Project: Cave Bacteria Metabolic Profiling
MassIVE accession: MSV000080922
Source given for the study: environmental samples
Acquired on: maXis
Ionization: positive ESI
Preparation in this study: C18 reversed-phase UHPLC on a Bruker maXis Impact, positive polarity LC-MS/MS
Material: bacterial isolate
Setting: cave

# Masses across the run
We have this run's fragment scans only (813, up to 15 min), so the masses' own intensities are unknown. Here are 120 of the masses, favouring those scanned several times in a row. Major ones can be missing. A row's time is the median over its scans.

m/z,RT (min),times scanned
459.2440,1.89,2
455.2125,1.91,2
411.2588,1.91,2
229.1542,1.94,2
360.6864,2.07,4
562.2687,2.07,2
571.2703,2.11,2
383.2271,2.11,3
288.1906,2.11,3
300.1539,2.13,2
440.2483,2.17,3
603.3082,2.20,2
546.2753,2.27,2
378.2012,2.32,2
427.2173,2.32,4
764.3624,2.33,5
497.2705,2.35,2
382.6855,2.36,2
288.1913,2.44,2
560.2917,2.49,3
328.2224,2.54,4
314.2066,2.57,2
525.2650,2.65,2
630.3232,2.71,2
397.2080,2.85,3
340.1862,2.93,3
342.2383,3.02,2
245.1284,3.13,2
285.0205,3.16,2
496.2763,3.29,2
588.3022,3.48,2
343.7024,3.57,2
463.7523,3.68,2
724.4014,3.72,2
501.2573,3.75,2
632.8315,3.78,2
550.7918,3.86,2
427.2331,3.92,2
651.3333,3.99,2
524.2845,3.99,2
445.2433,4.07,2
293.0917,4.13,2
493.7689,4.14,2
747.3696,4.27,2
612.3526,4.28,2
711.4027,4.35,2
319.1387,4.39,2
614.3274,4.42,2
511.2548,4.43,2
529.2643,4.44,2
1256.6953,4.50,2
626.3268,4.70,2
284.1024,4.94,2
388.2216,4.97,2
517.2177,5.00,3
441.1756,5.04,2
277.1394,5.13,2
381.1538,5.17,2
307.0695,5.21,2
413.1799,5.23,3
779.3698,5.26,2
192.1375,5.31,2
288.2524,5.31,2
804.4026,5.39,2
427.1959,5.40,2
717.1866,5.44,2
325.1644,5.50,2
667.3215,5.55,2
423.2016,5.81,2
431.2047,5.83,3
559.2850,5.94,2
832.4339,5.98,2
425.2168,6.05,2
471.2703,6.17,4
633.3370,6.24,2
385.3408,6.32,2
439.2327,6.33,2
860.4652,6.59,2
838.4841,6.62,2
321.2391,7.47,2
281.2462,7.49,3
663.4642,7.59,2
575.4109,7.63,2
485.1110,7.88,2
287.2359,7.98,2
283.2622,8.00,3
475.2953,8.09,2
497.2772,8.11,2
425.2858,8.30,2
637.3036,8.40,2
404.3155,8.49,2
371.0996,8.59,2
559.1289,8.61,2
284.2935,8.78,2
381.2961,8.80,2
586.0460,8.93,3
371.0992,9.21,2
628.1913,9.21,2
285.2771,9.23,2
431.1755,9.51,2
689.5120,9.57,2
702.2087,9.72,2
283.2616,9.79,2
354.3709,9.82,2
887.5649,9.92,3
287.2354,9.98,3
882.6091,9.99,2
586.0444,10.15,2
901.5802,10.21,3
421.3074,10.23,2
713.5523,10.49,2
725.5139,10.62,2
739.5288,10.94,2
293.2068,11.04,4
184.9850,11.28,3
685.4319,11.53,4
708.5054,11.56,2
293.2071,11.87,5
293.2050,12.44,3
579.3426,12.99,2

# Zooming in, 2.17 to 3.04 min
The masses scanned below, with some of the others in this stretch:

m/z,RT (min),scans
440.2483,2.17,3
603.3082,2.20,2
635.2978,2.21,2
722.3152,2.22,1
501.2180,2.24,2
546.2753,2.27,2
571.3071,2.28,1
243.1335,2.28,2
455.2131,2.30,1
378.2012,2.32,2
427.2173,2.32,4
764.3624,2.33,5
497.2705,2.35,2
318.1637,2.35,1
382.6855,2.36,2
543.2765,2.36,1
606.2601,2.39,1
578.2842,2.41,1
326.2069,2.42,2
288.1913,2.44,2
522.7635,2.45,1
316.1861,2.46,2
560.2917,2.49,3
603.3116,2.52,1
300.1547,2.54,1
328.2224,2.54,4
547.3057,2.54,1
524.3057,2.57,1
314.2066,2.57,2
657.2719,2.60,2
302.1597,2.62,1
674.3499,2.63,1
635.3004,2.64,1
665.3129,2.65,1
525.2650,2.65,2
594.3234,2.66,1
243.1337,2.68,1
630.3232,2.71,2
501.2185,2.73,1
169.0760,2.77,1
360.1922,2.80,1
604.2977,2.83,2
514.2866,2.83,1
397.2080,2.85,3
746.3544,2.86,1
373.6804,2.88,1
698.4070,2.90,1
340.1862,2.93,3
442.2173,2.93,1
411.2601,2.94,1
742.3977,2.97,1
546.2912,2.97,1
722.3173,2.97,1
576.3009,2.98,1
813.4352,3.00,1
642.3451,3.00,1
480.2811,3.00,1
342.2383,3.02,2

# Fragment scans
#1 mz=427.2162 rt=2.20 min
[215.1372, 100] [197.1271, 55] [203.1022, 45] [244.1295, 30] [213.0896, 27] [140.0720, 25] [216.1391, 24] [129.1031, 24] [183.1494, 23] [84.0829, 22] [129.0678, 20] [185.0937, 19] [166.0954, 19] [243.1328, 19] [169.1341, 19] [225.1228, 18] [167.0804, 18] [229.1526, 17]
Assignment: Tentative composition C19H31N4O7+. A better scan would help confirm this.
Peak assignments:
m/z 244.1295 C10H18N3O4+ (C9H13NO3 lost)
m/z 229.1526 C11H21N2O3+ (C8H10N2O4 lost)
m/z 225.1228 C11H17N2O3+
m/z 215.1372 C10H19N2O3+
m/z 203.1022 C8H15N2O4+
m/z 197.1271 C10H17N2O2+
m/z 185.0937 C8H13N2O3+
m/z 183.1494 C10H19N2O+
m/z 169.1341 C9H17N2O+
m/z 167.0804 C8H11N2O2+
m/z 140.0720 C7H10NO2+
m/z 129.1031 C6H13N2O+
m/z 129.0678 C5H9N2O2+

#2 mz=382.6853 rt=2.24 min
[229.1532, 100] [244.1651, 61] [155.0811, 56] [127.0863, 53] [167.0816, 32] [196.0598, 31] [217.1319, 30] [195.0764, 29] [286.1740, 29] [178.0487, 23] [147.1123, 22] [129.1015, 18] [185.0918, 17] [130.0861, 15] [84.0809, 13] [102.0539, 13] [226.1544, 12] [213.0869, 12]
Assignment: By mass alone: 102.0539 C4H8NO2+, 84.0809 C5H10N+. No formula scored well. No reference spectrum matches.

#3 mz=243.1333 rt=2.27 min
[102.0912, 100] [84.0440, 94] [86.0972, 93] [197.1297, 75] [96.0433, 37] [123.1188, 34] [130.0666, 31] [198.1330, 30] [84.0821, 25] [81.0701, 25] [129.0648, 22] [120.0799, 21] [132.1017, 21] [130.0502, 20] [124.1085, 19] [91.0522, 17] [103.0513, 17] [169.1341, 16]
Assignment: C11H19N2O4+; most likely C11H18N2O4 as [M+H]+. No structure assigned.
Structure candidates for C11H18N2O4 [M+H]+, most likely first:
0.06 Pyroglutamylleucine, CC(C)CC(NC(=O)C1CCC(=O)N1)C(=O)O
0.05 CC(C)CC1NC(=O)C(CCC(=O)O)NC1=O
0.03 PyroglutamylIsoleucine, CCC(C)C(NC(=O)C1CCC(=O)N1)C(=O)O
0.86 other
Peak assignments:
m/z 197.1297 C10H17N2O2+ (CH2O2 lost)
m/z 169.1341 C9H17N2O+ (C2H2O3 lost)
m/z 132.1017 C6H14NO2+ (C5H5NO2 lost)
m/z 130.0666 C9H8N+
m/z 130.0502 C5H8NO3+ (C6H11NO lost)
m/z 129.0648 C5H9N2O2+ (C6H10O2 lost)
m/z 123.1188 C9H15+ (C2H4N2O4 lost)
m/z 120.0799 C8H10N+ (C3H9NO4 lost)
m/z 103.0513 C3H7N2O2+ (C8H12O2 lost)
m/z 102.0912 C5H12NO+ (C6H7NO3 lost)
m/z 96.0433 C5H6NO+ (C6H13NO3 lost)
m/z 86.0972 C5H12N+ (C6H7NO4 lost)
m/z 84.0821 C5H10N+ (C6H9NO4 lost)
m/z 84.0440 C4H6NO+ (C7H13NO3 lost)
m/z 81.0701 C6H9+ (C5H10N2O4 lost)

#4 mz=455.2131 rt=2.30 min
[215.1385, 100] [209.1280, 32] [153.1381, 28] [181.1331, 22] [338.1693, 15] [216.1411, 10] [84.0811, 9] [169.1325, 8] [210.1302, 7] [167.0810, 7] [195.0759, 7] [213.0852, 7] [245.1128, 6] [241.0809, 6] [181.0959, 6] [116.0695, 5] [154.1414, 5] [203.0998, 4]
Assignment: Tentative composition C20H31N4O8+.
Structure candidates for C20H32N4O9 [M+H-H2O]+, most likely first:
0.14 CC(C)C(NC(=O)C1CCCN1C(=O)C(CCC(=O)O)NC(=O)C(N)CCC(=O)O)C(=O)O (in silico)
0.86 other
Peak assignments:
m/z 338.1693 C16H24N3O5+ (C4H7NO3 lost)
m/z 245.1128 C10H17N2O5+
m/z 215.1385 C10H19N2O3+
m/z 209.1280 C11H17N2O2+
m/z 195.0759 C9H11N2O3+
m/z 181.1331 C10H17N2O+
m/z 181.0959 C9H13N2O2+
m/z 169.1325 C9H17N2O+
m/z 167.0810 C8H11N2O2+
m/z 153.1381 C9H17N2+
m/z 84.0811 C5H10N+

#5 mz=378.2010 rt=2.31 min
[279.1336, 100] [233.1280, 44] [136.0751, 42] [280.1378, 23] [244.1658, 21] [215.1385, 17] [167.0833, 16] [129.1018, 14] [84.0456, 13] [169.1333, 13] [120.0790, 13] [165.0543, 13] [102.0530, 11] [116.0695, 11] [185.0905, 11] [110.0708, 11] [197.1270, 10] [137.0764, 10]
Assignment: C19H28N3O5+; most likely C19H27N3O5 as [M+H]+. No structure assigned. A better scan would help confirm this.
Structure candidates for C19H27N3O5 [M+H]+, most likely first:
0.43 Tyr-Val-Pro, CC(C)C(NC(=O)C(N)Cc1ccc(O)cc1)C(=O)N1CCCC1C(=O)O
0.09 Val-Tyr-Pro, CC(C)C(N)C(=O)NC(Cc1ccc(O)cc1)C(=O)N1CCCC1C(=O)O
0.48 other
Peak assignments:
m/z 279.1336 C14H19N2O4+ (C5H9NO lost)
m/z 244.1658 C11H22N3O3+ (C8H6O2 lost)
m/z 233.1280 C13H17N2O2+ (C6H11NO3 lost)
m/z 215.1385 C10H19N2O3+ (C9H9NO2 lost)
m/z 197.1270 C10H17N2O2+ (C9H11NO3 lost)
m/z 185.0905 C8H13N2O3+ (C11H15NO2 lost)
m/z 169.1333 C9H17N2O+
m/z 167.0833 C8H11N2O2+
m/z 165.0543 C9H9O3+
m/z 136.0751 C8H10NO+
m/z 129.1018 C6H13N2O+
m/z 116.0695 C5H10NO2+
m/z 110.0708 C5H8N3+
m/z 84.0456 C4H6NO+

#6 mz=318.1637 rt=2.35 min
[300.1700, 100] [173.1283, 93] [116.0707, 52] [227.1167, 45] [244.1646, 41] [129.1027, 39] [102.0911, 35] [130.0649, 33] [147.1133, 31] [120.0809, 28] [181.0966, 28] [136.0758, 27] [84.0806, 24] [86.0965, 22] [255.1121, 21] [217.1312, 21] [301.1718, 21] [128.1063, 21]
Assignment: Tentative composition C13H24N3O6+. A better scan would help confirm this.
Peak assignments:
m/z 244.1646 C11H22N3O3+ (C2H2O3 lost)
m/z 181.0966 C9H13N2O2+ (C4H11NO4 lost)
m/z 173.1283 C8H17N2O2+ (C5H7NO4 lost)
m/z 147.1133 C6H15N2O2+ (C7H9NO4 lost)
m/z 136.0758 C8H10NO+ (C5H14N2O5 lost)
m/z 130.0649 C9H8N+
m/z 129.1027 C6H13N2O+ (C7H11NO5 lost)
m/z 128.1063 C7H14NO+ (C6H10N2O5 lost)
m/z 120.0809 C8H10N+ (C5H14N2O6 lost)
m/z 116.0707 C5H10NO2+
m/z 102.0911 C5H12NO+
m/z 86.0965 C5H12N+
m/z 84.0806 C5H10N+

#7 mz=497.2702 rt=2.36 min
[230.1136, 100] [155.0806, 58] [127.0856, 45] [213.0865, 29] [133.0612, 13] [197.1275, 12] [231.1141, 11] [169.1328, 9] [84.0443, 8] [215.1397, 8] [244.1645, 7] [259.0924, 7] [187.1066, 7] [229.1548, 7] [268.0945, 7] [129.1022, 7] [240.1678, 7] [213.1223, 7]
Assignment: [M+H]+ of C22H36N6O7; a weak lead is CCC(C)C(NC(=O)C1CCCN1C(=O)CN)C(=O)N1CCCC1C(=O)NC(CC(N)=O)C(=O)O or something close to it.
Structure candidates for C22H36N6O7 [M+H]+, most likely first:
0.22 CCC(C)C(NC(=O)C1CCCN1C(=O)CN)C(=O)N1CCCC1C(=O)NC(CC(N)=O)C(=O)O
0.06 CC(C)CC(NC(=O)C1CCCN1C(=O)CN)C(=O)N1CCCC1C(=O)NC(CC(N)=O)C(=O)O (in silico)
0.72 other
Peak assignments:
m/z 244.1645 C11H22N3O3+
m/z 240.1678 C7H22N5O4+
m/z 230.1136 C9H16N3O4+
m/z 229.1548 C11H21N2O3+
m/z 215.1397 C10H19N2O3+
m/z 213.1223 C10H17N2O3+
m/z 197.1275 C10H17N2O2+
m/z 187.1066 C8H15N2O3+
m/z 169.1328 C9H17N2O+
m/z 155.0806 C7H11N2O2+
m/z 133.0612 C4H9N2O3+
m/z 129.1022 C6H13N2O+
m/z 127.0856 C6H11N2O+
m/z 84.0443 C4H6NO+

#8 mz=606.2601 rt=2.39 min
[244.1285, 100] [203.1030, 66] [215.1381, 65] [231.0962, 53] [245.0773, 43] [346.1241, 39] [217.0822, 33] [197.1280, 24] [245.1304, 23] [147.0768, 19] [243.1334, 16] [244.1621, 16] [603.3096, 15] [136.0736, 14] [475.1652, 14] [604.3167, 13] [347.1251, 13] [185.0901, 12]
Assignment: C24H40N5O13+; most likely C24H39N5O13 as [M+H]+. No structure assigned.
Peak assignments:
m/z 475.1652 C18H27N4O11+ (C6H13NO2 lost)
m/z 245.0773 C9H13N2O6+
m/z 244.1285 C10H18N3O4+
m/z 243.1334 C11H19N2O4+
m/z 217.0822 C8H13N2O5+
m/z 215.1381 C10H19N2O3+
m/z 203.1030 C8H15N2O4+
m/z 197.1280 C10H17N2O2+
m/z 147.0768 C5H11N2O3+

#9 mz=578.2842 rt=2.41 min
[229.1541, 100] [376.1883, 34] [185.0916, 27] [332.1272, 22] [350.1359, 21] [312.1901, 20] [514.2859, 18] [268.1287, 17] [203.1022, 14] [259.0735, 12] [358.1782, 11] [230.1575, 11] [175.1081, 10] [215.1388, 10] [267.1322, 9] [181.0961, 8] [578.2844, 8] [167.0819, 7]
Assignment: C24H44N5O9S+; most likely C24H43N5O9S as [M+H]+. No structure assigned.
Peak assignments:
m/z 578.2844 precursor
m/z 268.1287 C12H18N3O4+
m/z 229.1541 C11H21N2O3+
m/z 215.1388 C10H19N2O3+
m/z 203.1022 C8H15N2O4+
m/z 185.0916 C8H13N2O3+
m/z 181.0961 C9H13N2O2+
m/z 175.1081 C7H15N2O3+
m/z 167.0819 C8H11N2O2+

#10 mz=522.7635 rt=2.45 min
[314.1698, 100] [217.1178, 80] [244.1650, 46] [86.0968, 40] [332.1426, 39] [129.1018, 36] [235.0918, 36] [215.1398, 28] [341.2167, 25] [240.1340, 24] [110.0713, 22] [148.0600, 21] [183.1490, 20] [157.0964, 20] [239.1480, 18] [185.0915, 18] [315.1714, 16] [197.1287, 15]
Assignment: By mass alone: 86.0968 C5H12N+. No formula scored well. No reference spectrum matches.

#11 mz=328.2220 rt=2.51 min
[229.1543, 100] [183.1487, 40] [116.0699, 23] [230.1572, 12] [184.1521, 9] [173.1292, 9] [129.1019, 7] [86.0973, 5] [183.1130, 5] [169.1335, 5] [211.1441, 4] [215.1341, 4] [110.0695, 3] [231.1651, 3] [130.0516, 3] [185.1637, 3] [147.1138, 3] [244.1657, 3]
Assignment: [M+H]+ of C16H29N3O4; a weak lead is Diprotin B, CC(C)CC(NC(=O)C1CCCN1C(=O)C(N)C(C)C)C(=O)O or something close to it.
Structure candidates for C16H29N3O4 [M+H]+, most likely first:
0.26 Diprotin B, CC(C)CC(NC(=O)C1CCCN1C(=O)C(N)C(C)C)C(=O)O
0.14 CCC(C)C(NC(=O)C1CCCN1C(=O)C(N)C(C)C)C(=O)O
0.60 other
Peak assignments:
m/z 229.1543 C11H21N2O3+ (C5H9NO lost)
m/z 211.1441 C11H19N2O2+ (C5H11NO2 lost)
m/z 183.1487 C10H19N2O+ (C6H11NO3 lost)
m/z 183.1130 C9H15N2O2+ (C7H15NO2 lost)
m/z 173.1292 C8H17N2O2+ (C8H13NO2 lost)
m/z 169.1335 C9H17N2O+ (C7H13NO3 lost)
m/z 129.1019 C6H13N2O+ (C10H17NO3 lost)
m/z 116.0699 C5H10NO2+
m/z 86.0973 C5H12N+

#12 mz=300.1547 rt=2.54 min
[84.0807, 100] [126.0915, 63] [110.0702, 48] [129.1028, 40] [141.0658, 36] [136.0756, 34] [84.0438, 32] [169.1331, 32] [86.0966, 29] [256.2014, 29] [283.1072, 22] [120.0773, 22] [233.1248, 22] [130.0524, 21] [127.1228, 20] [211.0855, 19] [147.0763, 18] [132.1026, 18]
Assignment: By mass alone: 127.1228 C7H15N2+, 86.0966 C5H12N+, 84.0807 C5H10N+. Ranked ion formulas (unconfirmed): C13H22N3O5+ 0.18. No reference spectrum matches.

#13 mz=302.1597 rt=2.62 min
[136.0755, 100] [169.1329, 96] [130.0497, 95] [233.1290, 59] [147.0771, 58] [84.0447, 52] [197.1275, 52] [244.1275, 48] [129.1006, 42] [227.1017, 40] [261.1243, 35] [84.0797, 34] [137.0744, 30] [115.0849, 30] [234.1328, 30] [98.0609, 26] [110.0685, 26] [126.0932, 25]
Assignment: By mass alone: 126.0932 C7H12NO+, 115.0849 C5H11N2O+, 84.0797 C5H10N+. No formula scored well. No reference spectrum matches.

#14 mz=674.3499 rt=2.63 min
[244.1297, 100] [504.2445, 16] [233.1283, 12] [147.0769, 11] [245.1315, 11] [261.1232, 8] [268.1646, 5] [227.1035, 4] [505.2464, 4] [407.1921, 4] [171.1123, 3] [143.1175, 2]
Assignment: [M+H]+ of C32H47N7O9; a weak lead is CC(N)C(=O)NC(C(=O)N1CCCC1C(=O)NC(Cc1ccc(O)cc1)C(=O)N1CCCC1C(=O)NC(CCC(N)=O)C(=O)O)C(C)C or something close to it.
Peak assignments:
m/z 261.1232 C14H17N2O3+
m/z 233.1283 C13H17N2O2+
m/z 147.0769 C5H11N2O3+

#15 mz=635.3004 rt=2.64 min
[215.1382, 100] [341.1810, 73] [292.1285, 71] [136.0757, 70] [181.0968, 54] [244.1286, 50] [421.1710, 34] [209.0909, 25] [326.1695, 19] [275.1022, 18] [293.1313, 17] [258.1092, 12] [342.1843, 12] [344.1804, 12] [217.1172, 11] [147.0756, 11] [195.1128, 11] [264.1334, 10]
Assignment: C29H43N6O10+; most likely C29H42N6O10 as [M+H]+. No structure assigned. A better scan would help confirm this.
Structure candidates for C29H42N6O10 [M+H]+, most likely first:
0.19 CC(C)C(NC(=O)C1CCCN1C(=O)C(CCC(=O)O)NC(=O)C(CCC(N)=O)NC(=O)C(N)Cc1ccc(O)cc1)C(=O)O (in silico)
0.81 other
Peak assignments:
m/z 258.1092 C10H16N3O5+
m/z 244.1286 C10H18N3O4+
m/z 217.1172 C9H17N2O4+
m/z 215.1382 C10H19N2O3+
m/z 195.1128 C10H15N2O2+
m/z 181.0968 C9H13N2O2+
m/z 147.0756 C5H11N2O3+
m/z 136.0757 C8H10NO+

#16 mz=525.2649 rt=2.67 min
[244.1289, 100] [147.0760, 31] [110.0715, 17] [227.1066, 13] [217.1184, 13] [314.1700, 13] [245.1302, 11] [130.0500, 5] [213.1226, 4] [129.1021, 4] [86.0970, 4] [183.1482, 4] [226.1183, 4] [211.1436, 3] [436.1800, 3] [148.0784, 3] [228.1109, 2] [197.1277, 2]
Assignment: C23H37N6O8+; most likely C23H36N6O8 as [M+H]+. No structure assigned.
Structure candidates for C23H36N6O8 [M+H]+, most likely first:
0.06 CC(C)CC(NC(=O)CNC(=O)C1CCC(=O)N1)C(=O)N1CCCC1C(=O)NC(CCC(N)=O)C(=O)O (in silico)
0.04 CCC(C)C(NC(=O)CNC(=O)C1CCC(=O)N1)C(=O)N1CCCC1C(=O)NC(CCC(N)=O)C(=O)O (in silico)
0.90 other
Peak assignments:
m/z 244.1289 C10H18N3O4+
m/z 147.0760 C5H11N2O3+
m/z 130.0500 C5H8NO3+
m/z 110.0715 C5H8N3+

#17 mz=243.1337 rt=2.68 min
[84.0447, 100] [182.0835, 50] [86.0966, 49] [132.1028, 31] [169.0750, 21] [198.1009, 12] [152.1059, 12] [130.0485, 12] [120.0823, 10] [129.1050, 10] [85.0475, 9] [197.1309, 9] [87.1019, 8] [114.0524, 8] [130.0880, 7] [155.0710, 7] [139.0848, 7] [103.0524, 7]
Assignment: C11H19N2O4+; most likely C11H18N2O4 as [M+H]+. No structure assigned. Likely class: Carboxylic acids and derivatives.
Structure candidates for C11H18N2O4 [M+H]+, most likely first:
0.38 Pyroglutamylleucine, CC(C)CC(NC(=O)C1CCC(=O)N1)C(=O)O
0.62 other
Peak assignments:
m/z 197.1309 C10H17N2O2+ (CH2O2 lost)
m/z 182.0835 C9H12NO3+ (C2H7NO lost)
m/z 155.0710 C8H11O3+ (C3H8N2O lost)
m/z 152.1059 C9H14NO+ (C2H5NO3 lost)
m/z 139.0848 C7H11N2O+ (C4H8O3 lost)
m/z 132.1028 C6H14NO2+ (C5H5NO2 lost)
m/z 130.0880 C6H12NO2+ (C5H7NO2 lost)
m/z 130.0485 C5H8NO3+ (C6H11NO lost)
m/z 120.0823 C8H10N+ (C3H9NO4 lost)
m/z 103.0524 C8H7+
m/z 86.0966 C5H12N+ (C6H7NO4 lost)
m/z 84.0447 C4H6NO+ (C7H13NO3 lost)

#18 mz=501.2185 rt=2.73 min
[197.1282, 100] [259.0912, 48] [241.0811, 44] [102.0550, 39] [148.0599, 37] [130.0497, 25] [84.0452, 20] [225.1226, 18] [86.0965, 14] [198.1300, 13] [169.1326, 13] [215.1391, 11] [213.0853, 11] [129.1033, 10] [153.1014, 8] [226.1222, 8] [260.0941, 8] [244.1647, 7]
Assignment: C21H33N4O10+; most likely C21H32N4O10 as [M+H]+. No structure assigned.
Structure candidates for C21H32N4O10 [M+H]+, most likely first:
0.06 CCC(C)C(NC(=O)C1CCC(=O)N1)C(=O)NC(CCC(=O)O)C(=O)NC(CCC(=O)O)C(=O)O (in silico)
0.06 CC(C)CC(NC(=O)C1CCC(=O)N1)C(=O)NC(CCC(=O)O)C(=O)NC(CCC(=O)O)C(=O)O (in silico)
0.88 other
Peak assignments:
m/z 244.1647 C11H22N3O3+
m/z 241.0811 C10H13N2O5+
m/z 226.1222 C15H16NO+
m/z 225.1226 C11H17N2O3+
m/z 215.1391 C10H19N2O3+
m/z 197.1282 C10H17N2O2+
m/z 169.1326 C9H17N2O+
m/z 153.1014 C8H13N2O+
m/z 148.0599 C5H10NO4+
m/z 130.0497 C5H8NO3+
m/z 129.1033 C6H13N2O+
m/z 102.0550 C4H8NO2+
m/z 86.0965 C5H12N+
m/z 84.0452 C4H6NO+

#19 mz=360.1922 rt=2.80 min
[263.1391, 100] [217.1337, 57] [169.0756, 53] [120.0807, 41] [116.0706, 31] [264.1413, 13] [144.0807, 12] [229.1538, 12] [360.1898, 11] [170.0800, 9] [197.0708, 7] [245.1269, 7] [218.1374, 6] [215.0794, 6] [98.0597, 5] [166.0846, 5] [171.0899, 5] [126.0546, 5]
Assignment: [M+H]+ of C19H25N3O4; a weak lead is Pro-Phe-Pro, O=C(NC(Cc1ccccc1)C(=O)N1CCCC1C(=O)O)C1CCCN1 or something close to it.
Structure candidates for C19H25N3O4 [M+H]+, most likely first:
0.37 Pro-Phe-Pro, O=C(NC(Cc1ccccc1)C(=O)N1CCCC1C(=O)O)C1CCCN1
0.07 Phe-Pro-Pro, NC(Cc1ccccc1)C(=O)N1CCCC1C(=O)N1CCCC1C(=O)O
0.03 Pro-Pro-Phe, O=C(O)C(Cc1ccccc1)NC(=O)C1CCCN1C(=O)C1CCCN1
0.53 other
Peak assignments:
m/z 360.1898 precursor
m/z 263.1391 C14H19N2O3+ (C5H7NO lost)
m/z 245.1269 C14H17N2O2+ (C5H9NO2 lost)
m/z 229.1538 C11H21N2O3+ (C8H5NO lost)
m/z 217.1337 C13H17N2O+ (C6H9NO3 lost)
m/z 215.0794 C12H11N2O2+ (C7H15NO2 lost)
m/z 197.0708 C12H9N2O+ (C7H17NO3 lost)
m/z 169.0756 C11H9N2+ (C8H17NO4 lost)
m/z 166.0846 C9H12NO2+ (C10H14N2O2 lost)
m/z 144.0807 C10H10N+
m/z 126.0546 C6H8NO2+
m/z 120.0807 C8H10N+
m/z 116.0706 C5H10NO2+
m/z 98.0597 C5H8NO+

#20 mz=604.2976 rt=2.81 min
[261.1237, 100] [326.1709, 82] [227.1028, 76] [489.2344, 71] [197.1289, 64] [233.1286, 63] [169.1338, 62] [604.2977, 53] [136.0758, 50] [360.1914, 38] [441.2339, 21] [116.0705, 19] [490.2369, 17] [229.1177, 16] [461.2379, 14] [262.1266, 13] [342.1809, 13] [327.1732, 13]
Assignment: Likely beta-casochemotide-1, CC(C)C(NC(=O)C1CCCN1C(=O)C(N)Cc1ccc(O)cc1)C(=O)NC(CCC(=O)O)C(=O)N1CCCC1C(=O)O or a close isomer (C29H41N5O9, [M+H]+).
Peak assignments:
m/z 604.2977 precursor
m/z 489.2344 C24H33N4O7+ (C5H9NO2 lost)
m/z 461.2379 C23H33N4O6+ (C6H9NO3 lost)
m/z 261.1237 C14H17N2O3+
m/z 233.1286 C13H17N2O2+
m/z 229.1177 C10H17N2O4+
m/z 227.1028 C10H15N2O4+
m/z 197.1289 C10H17N2O2+
m/z 169.1338 C9H17N2O+
m/z 136.0758 C8H10NO+
m/z 116.0705 C5H10NO2+

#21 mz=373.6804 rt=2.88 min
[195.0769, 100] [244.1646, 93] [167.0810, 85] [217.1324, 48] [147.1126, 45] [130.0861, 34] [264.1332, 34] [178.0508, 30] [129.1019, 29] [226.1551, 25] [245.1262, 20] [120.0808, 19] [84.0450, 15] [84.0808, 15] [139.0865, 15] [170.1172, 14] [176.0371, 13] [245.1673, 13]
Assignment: By mass alone: 84.0808 C5H10N+, 84.0450 C4H6NO+. No formula scored well. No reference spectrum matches.

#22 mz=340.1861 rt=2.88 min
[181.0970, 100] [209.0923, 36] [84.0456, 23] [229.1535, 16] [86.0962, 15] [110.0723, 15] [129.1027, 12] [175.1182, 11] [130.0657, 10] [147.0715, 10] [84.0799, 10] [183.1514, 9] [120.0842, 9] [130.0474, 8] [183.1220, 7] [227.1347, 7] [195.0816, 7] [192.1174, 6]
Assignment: C16H26N3O5+; most likely C16H25N3O5 as [M+H]+. No structure assigned.
Peak assignments:
m/z 229.1535 C11H21N2O3+ (C5H5NO2 lost)
m/z 209.0923 C10H13N2O3+ (C6H13NO2 lost)
m/z 195.0816 C14H11O+
m/z 183.1514 C10H19N2O+ (C6H7NO4 lost)
m/z 181.0970 C9H13N2O2+ (C7H13NO3 lost)
m/z 130.0657 C9H8N+
m/z 129.1027 C6H13N2O+
m/z 110.0723 C5H8N3+
m/z 86.0962 C5H12N+
m/z 84.0799 C5H10N+
m/z 84.0456 C4H6NO+

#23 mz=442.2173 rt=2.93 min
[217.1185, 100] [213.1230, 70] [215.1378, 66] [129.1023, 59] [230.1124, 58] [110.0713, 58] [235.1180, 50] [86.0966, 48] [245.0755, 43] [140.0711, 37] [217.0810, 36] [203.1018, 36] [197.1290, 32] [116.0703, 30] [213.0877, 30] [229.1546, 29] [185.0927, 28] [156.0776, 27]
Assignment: By mass alone: 116.0703 C5H10NO2+, 86.0966 C5H12N+. No formula scored well. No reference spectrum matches.

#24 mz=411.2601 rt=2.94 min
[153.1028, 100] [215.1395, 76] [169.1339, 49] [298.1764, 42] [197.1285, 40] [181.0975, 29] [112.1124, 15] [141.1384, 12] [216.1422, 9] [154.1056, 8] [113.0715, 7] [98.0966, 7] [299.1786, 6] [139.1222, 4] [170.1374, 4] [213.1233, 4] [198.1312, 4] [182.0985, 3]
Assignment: C20H35N4O5+; most likely C20H34N4O5 as [M+H]+. No structure assigned.
Peak assignments:
m/z 298.1764 C14H24N3O4+ (C6H11NO lost)
m/z 215.1395 C10H19N2O3+ (C10H16N2O2 lost)
m/z 197.1285 C10H17N2O2+
m/z 181.0975 C9H13N2O2+
m/z 169.1339 C9H17N2O+
m/z 153.1028 C8H13N2O+
m/z 141.1384 C8H17N2+
m/z 139.1222 C8H15N2+
m/z 113.0715 C5H9N2O+
m/z 112.1124 C7H14N+
m/z 98.0966 C6H12N+

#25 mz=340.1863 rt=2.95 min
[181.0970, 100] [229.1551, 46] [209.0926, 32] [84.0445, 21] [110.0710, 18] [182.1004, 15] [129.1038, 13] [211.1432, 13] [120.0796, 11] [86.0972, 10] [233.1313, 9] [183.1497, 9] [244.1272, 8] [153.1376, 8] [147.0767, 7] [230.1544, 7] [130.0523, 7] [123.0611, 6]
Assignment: The ion is C16H26N3O5+.
Structure candidates, most likely first:
0.05 Glu-Pro-Ile, CCC(C)C(NC(=O)C1CCCN1C(=O)C(N)CCC(=O)O)C(=O)O as [M+H-H2O]+
0.04 CCC(C)C(NC(=O)C1CCCN1C(=O)C1CCC(=O)N1)C(=O)O as [M+H]+ (in silico)
0.03 Glu-Pro-Leu, CC(C)CC(NC(=O)C1CCCN1C(=O)C(N)CCC(=O)O)C(=O)O as [M+H-H2O]+
0.03 CCC(C)C(NC(=O)C1CCC(=O)N1)C(=O)N1CCCC1C(=O)O as [M+H]+
0.85 other
Peak assignments:
m/z 244.1272 C10H18N3O4+ (C6H8O lost)
m/z 233.1313 C13H17N2O2+ (C3H9NO3 lost)
m/z 230.1544 C15H20NO+ (CH6N2O4 lost)
m/z 229.1551 C11H21N2O3+ (C5H5NO2 lost)
m/z 211.1432 C11H19N2O2+ (C5H7NO3 lost)
m/z 209.0926 C10H13N2O3+ (C6H13NO2 lost)
m/z 183.1497 C10H19N2O+ (C6H7NO4 lost)
m/z 181.0970 C9H13N2O2+ (C7H13NO3 lost)
m/z 153.1376 C9H17N2+ (C7H9NO5 lost)
m/z 147.0767 C5H11N2O3+ (C11H15NO2 lost)
m/z 129.1038 C6H13N2O+
m/z 120.0796 C8H10N+
m/z 110.0710 C5H8N3+
m/z 86.0972 C5H12N+
m/z 84.0445 C4H6NO+

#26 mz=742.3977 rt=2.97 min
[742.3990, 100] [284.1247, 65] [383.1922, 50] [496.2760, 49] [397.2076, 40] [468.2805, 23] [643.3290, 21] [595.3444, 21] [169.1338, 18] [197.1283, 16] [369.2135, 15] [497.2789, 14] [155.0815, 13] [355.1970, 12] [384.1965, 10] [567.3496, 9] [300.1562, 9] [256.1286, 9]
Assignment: [M+H]+ of C33H55N7O12; a weak lead is CCC(C)C(NC(=O)C(CCC(=O)O)NC(=O)CNC(=O)C1CCCN1C(=O)C(N)C(C)C)C(=O)NC(C(=O)NC(CCC(=O)O)C(=O)O)C(C)C or something close to it.
Peak assignments:
m/z 742.3990 precursor
m/z 643.3290 C28H47N6O11+ (C5H9NO lost)
m/z 197.1283 C10H17N2O2+
m/z 169.1338 C9H17N2O+
m/z 155.0815 C7H11N2O2+

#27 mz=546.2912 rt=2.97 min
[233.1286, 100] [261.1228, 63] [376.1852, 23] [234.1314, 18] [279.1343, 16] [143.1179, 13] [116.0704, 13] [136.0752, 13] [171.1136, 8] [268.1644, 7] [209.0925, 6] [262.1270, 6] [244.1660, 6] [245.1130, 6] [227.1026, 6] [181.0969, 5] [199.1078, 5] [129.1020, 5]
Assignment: [M+H]+ of C27H39N5O7; a weak lead is CC(N)C(=O)NC(C(=O)N1CCCC1C(=O)NC(Cc1ccc(O)cc1)C(=O)N1CCCC1C(=O)O)C(C)C or something close to it.
Peak assignments:
m/z 279.1343 C14H19N2O4+
m/z 261.1228 C14H17N2O3+
m/z 245.1130 C10H17N2O5+
m/z 244.1660 C11H22N3O3+
m/z 233.1286 C13H17N2O2+
m/z 227.1026 C10H15N2O4+
m/z 209.0925 C10H13N2O3+
m/z 199.1078 C9H15N2O3+
m/z 181.0969 C9H13N2O2+
m/z 171.1136 C8H15N2O2+
m/z 143.1179 C7H15N2O+
m/z 136.0752 C8H10NO+
m/z 129.1020 C6H13N2O+
m/z 116.0704 C5H10NO2+

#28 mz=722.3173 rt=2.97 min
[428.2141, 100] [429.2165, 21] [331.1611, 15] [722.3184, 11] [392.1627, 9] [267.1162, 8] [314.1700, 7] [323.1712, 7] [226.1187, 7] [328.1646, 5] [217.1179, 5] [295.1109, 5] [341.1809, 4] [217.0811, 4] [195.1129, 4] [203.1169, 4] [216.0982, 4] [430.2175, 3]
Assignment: C32H48N7O10S+; most likely C32H47N7O10S as [M+H]+. No structure assigned.
Structure candidates for C32H47N7O10S [M+H]+, most likely first:
0.20 CS(=O)CCC(N)C(=O)NC(Cc1ccccc1)C(=O)N1CCCC1C(=O)N1CCCC1C(=O)NC(CCC(N)=O)C(=O)NC(CO)C(=O)O (in silico)
0.80 other
Peak assignments:
m/z 722.3184 precursor
m/z 226.1187 C10H16N3O3+
m/z 195.1129 C10H15N2O2+

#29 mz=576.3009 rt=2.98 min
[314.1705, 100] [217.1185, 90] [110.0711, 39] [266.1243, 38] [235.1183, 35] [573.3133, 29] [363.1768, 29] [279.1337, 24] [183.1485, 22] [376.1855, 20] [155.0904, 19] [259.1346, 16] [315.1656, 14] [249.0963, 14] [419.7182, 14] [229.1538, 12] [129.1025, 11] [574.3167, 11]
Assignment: C26H43N5NaO8+; most likely C26H43N5O8 as [M+Na]+. No structure assigned. Another ion of the same compound would help confirm this.
Peak assignments:
m/z 259.1346 C16H19O3+
m/z 155.0904 C4H12N4NaO+
m/z 129.1025 C6H13N2O+
m/z 110.0711 C5H8N3+

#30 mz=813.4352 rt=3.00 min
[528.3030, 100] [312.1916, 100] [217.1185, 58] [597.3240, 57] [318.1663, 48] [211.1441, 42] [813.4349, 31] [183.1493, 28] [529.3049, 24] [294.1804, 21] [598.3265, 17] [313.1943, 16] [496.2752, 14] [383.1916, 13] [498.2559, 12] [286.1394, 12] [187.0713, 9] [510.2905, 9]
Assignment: C36H61N8O13+; most likely C36H60N8O13 as [M+H]+. No structure assigned.
Peak assignments:
m/z 813.4349 precursor
m/z 183.1493 C10H19N2O+

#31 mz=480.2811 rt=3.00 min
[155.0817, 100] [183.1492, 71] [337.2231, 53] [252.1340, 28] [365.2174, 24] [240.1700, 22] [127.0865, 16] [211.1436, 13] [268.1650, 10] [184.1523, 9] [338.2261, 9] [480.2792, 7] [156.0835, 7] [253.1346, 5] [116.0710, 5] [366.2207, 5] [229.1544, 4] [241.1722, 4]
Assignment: [M+H]+ of C23H37N5O6; a weak lead is CCC(C)C(NC(=O)C1CCCN1C(=O)CNC(=O)C1CCCN1)C(=O)N1CCCC1C(=O)O or something close to it.
Peak assignments:
m/z 480.2792 precursor
m/z 365.2174 C18H29N4O4+ (C5H9NO2 lost)
m/z 337.2231 C17H29N4O3+ (C6H9NO3 lost)
m/z 268.1650 C13H22N3O3+
m/z 252.1340 C12H18N3O3+
m/z 240.1700 C12H22N3O2+
m/z 211.1436 C11H19N2O2+
m/z 183.1492 C10H19N2O+
m/z 155.0817 C7H11N2O2+
m/z 127.0865 C6H11N2O+
m/z 116.0710 C5H10NO2+

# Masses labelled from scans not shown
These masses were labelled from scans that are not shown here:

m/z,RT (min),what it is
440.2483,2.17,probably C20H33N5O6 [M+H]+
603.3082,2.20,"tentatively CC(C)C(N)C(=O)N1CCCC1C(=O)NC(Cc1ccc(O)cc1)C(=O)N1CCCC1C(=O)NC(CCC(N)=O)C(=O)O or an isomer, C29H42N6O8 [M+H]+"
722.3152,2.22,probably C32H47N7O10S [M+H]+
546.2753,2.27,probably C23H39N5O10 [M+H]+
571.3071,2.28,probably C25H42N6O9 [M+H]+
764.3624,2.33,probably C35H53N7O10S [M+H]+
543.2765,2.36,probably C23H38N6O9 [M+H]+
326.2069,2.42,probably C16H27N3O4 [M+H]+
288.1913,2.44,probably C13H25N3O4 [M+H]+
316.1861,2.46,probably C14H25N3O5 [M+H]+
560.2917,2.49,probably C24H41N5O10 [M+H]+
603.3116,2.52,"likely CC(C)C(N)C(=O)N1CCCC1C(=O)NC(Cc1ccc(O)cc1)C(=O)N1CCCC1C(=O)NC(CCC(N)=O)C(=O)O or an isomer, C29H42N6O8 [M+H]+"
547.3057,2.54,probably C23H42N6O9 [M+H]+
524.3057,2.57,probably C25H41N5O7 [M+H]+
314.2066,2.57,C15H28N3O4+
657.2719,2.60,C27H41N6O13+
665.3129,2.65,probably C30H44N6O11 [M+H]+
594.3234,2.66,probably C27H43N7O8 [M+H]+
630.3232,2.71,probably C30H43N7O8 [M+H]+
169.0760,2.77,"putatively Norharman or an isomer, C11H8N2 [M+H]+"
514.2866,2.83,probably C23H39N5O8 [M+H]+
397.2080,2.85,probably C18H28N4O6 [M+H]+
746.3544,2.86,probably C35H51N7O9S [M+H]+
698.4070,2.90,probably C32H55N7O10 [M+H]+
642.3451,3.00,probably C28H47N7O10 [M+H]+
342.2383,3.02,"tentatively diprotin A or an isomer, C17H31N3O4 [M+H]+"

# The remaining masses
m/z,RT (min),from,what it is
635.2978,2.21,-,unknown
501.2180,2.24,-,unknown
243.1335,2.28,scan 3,probably C11H18N2O4 [M+H]+
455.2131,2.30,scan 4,tentatively C20H31N4O8+
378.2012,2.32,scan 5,probably C19H27N3O5 [M+H]+
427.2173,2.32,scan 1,tentatively C19H31N4O7+
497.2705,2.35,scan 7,"tentatively CCC(C)C(NC(=O)C1CCCN1C(=O)CN)C(=O)N1CCCC1C(=O)NC(CC(N)=O)C(=O)O or an isomer, C22H36N6O7 [M+H]+"
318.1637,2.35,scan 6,tentatively C13H24N3O6+
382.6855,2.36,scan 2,unknown
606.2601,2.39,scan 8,probably C24H39N5O13 [M+H]+
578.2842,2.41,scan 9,probably C24H43N5O9S [M+H]+
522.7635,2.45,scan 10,unknown
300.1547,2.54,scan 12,unknown
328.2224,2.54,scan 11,"tentatively Diprotin B or an isomer, C16H29N3O4 [M+H]+"
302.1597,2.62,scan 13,unknown
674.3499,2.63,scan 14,"tentatively CC(N)C(=O)NC(C(=O)N1CCCC1C(=O)NC(Cc1ccc(O)cc1)C(=O)N1CCCC1C(=O)NC(CCC(N)=O)C(=O)O)C(C)C or an isomer, C32H47N7O9 [M+H]+"
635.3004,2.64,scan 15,probably C29H42N6O10 [M+H]+
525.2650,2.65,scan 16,probably C23H36N6O8 [M+H]+
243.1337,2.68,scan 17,probably C11H18N2O4 [M+H]+
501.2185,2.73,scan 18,probably C21H32N4O10 [M+H]+
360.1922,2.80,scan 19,"tentatively Pro-Phe-Pro or an isomer, C19H25N3O4 [M+H]+"
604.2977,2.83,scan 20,"likely beta-casochemotide-1 or an isomer, C29H41N5O9 [M+H]+"
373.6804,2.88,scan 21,unknown
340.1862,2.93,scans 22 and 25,probably C16H25N3O5 [M+H]+
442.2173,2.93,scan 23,unknown
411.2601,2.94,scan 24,probably C20H34N4O5 [M+H]+
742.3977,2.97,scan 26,"tentatively CCC(C)C(NC(=O)C(CCC(=O)O)NC(=O)CNC(=O)C1CCCN1C(=O)C(N)C(C)C)C(=O)NC(C(=O)NC(CCC(=O)O)C(=O)O)C(C)C or an isomer, C33H55N7O12 [M+H]+"
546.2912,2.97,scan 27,"tentatively CC(N)C(=O)NC(C(=O)N1CCCC1C(=O)NC(Cc1ccc(O)cc1)C(=O)N1CCCC1C(=O)O)C(C)C or an isomer, C27H39N5O7 [M+H]+"
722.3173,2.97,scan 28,probably C32H47N7O10S [M+H]+
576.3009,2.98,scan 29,probably C26H43N5O8 [M+Na]+
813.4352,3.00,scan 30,probably C36H60N8O13 [M+H]+
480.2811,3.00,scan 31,"tentatively CCC(C)C(NC(=O)C1CCCN1C(=O)CNC(=O)C1CCCN1)C(=O)N1CCCC1C(=O)O or an isomer, C23H37N5O6 [M+H]+"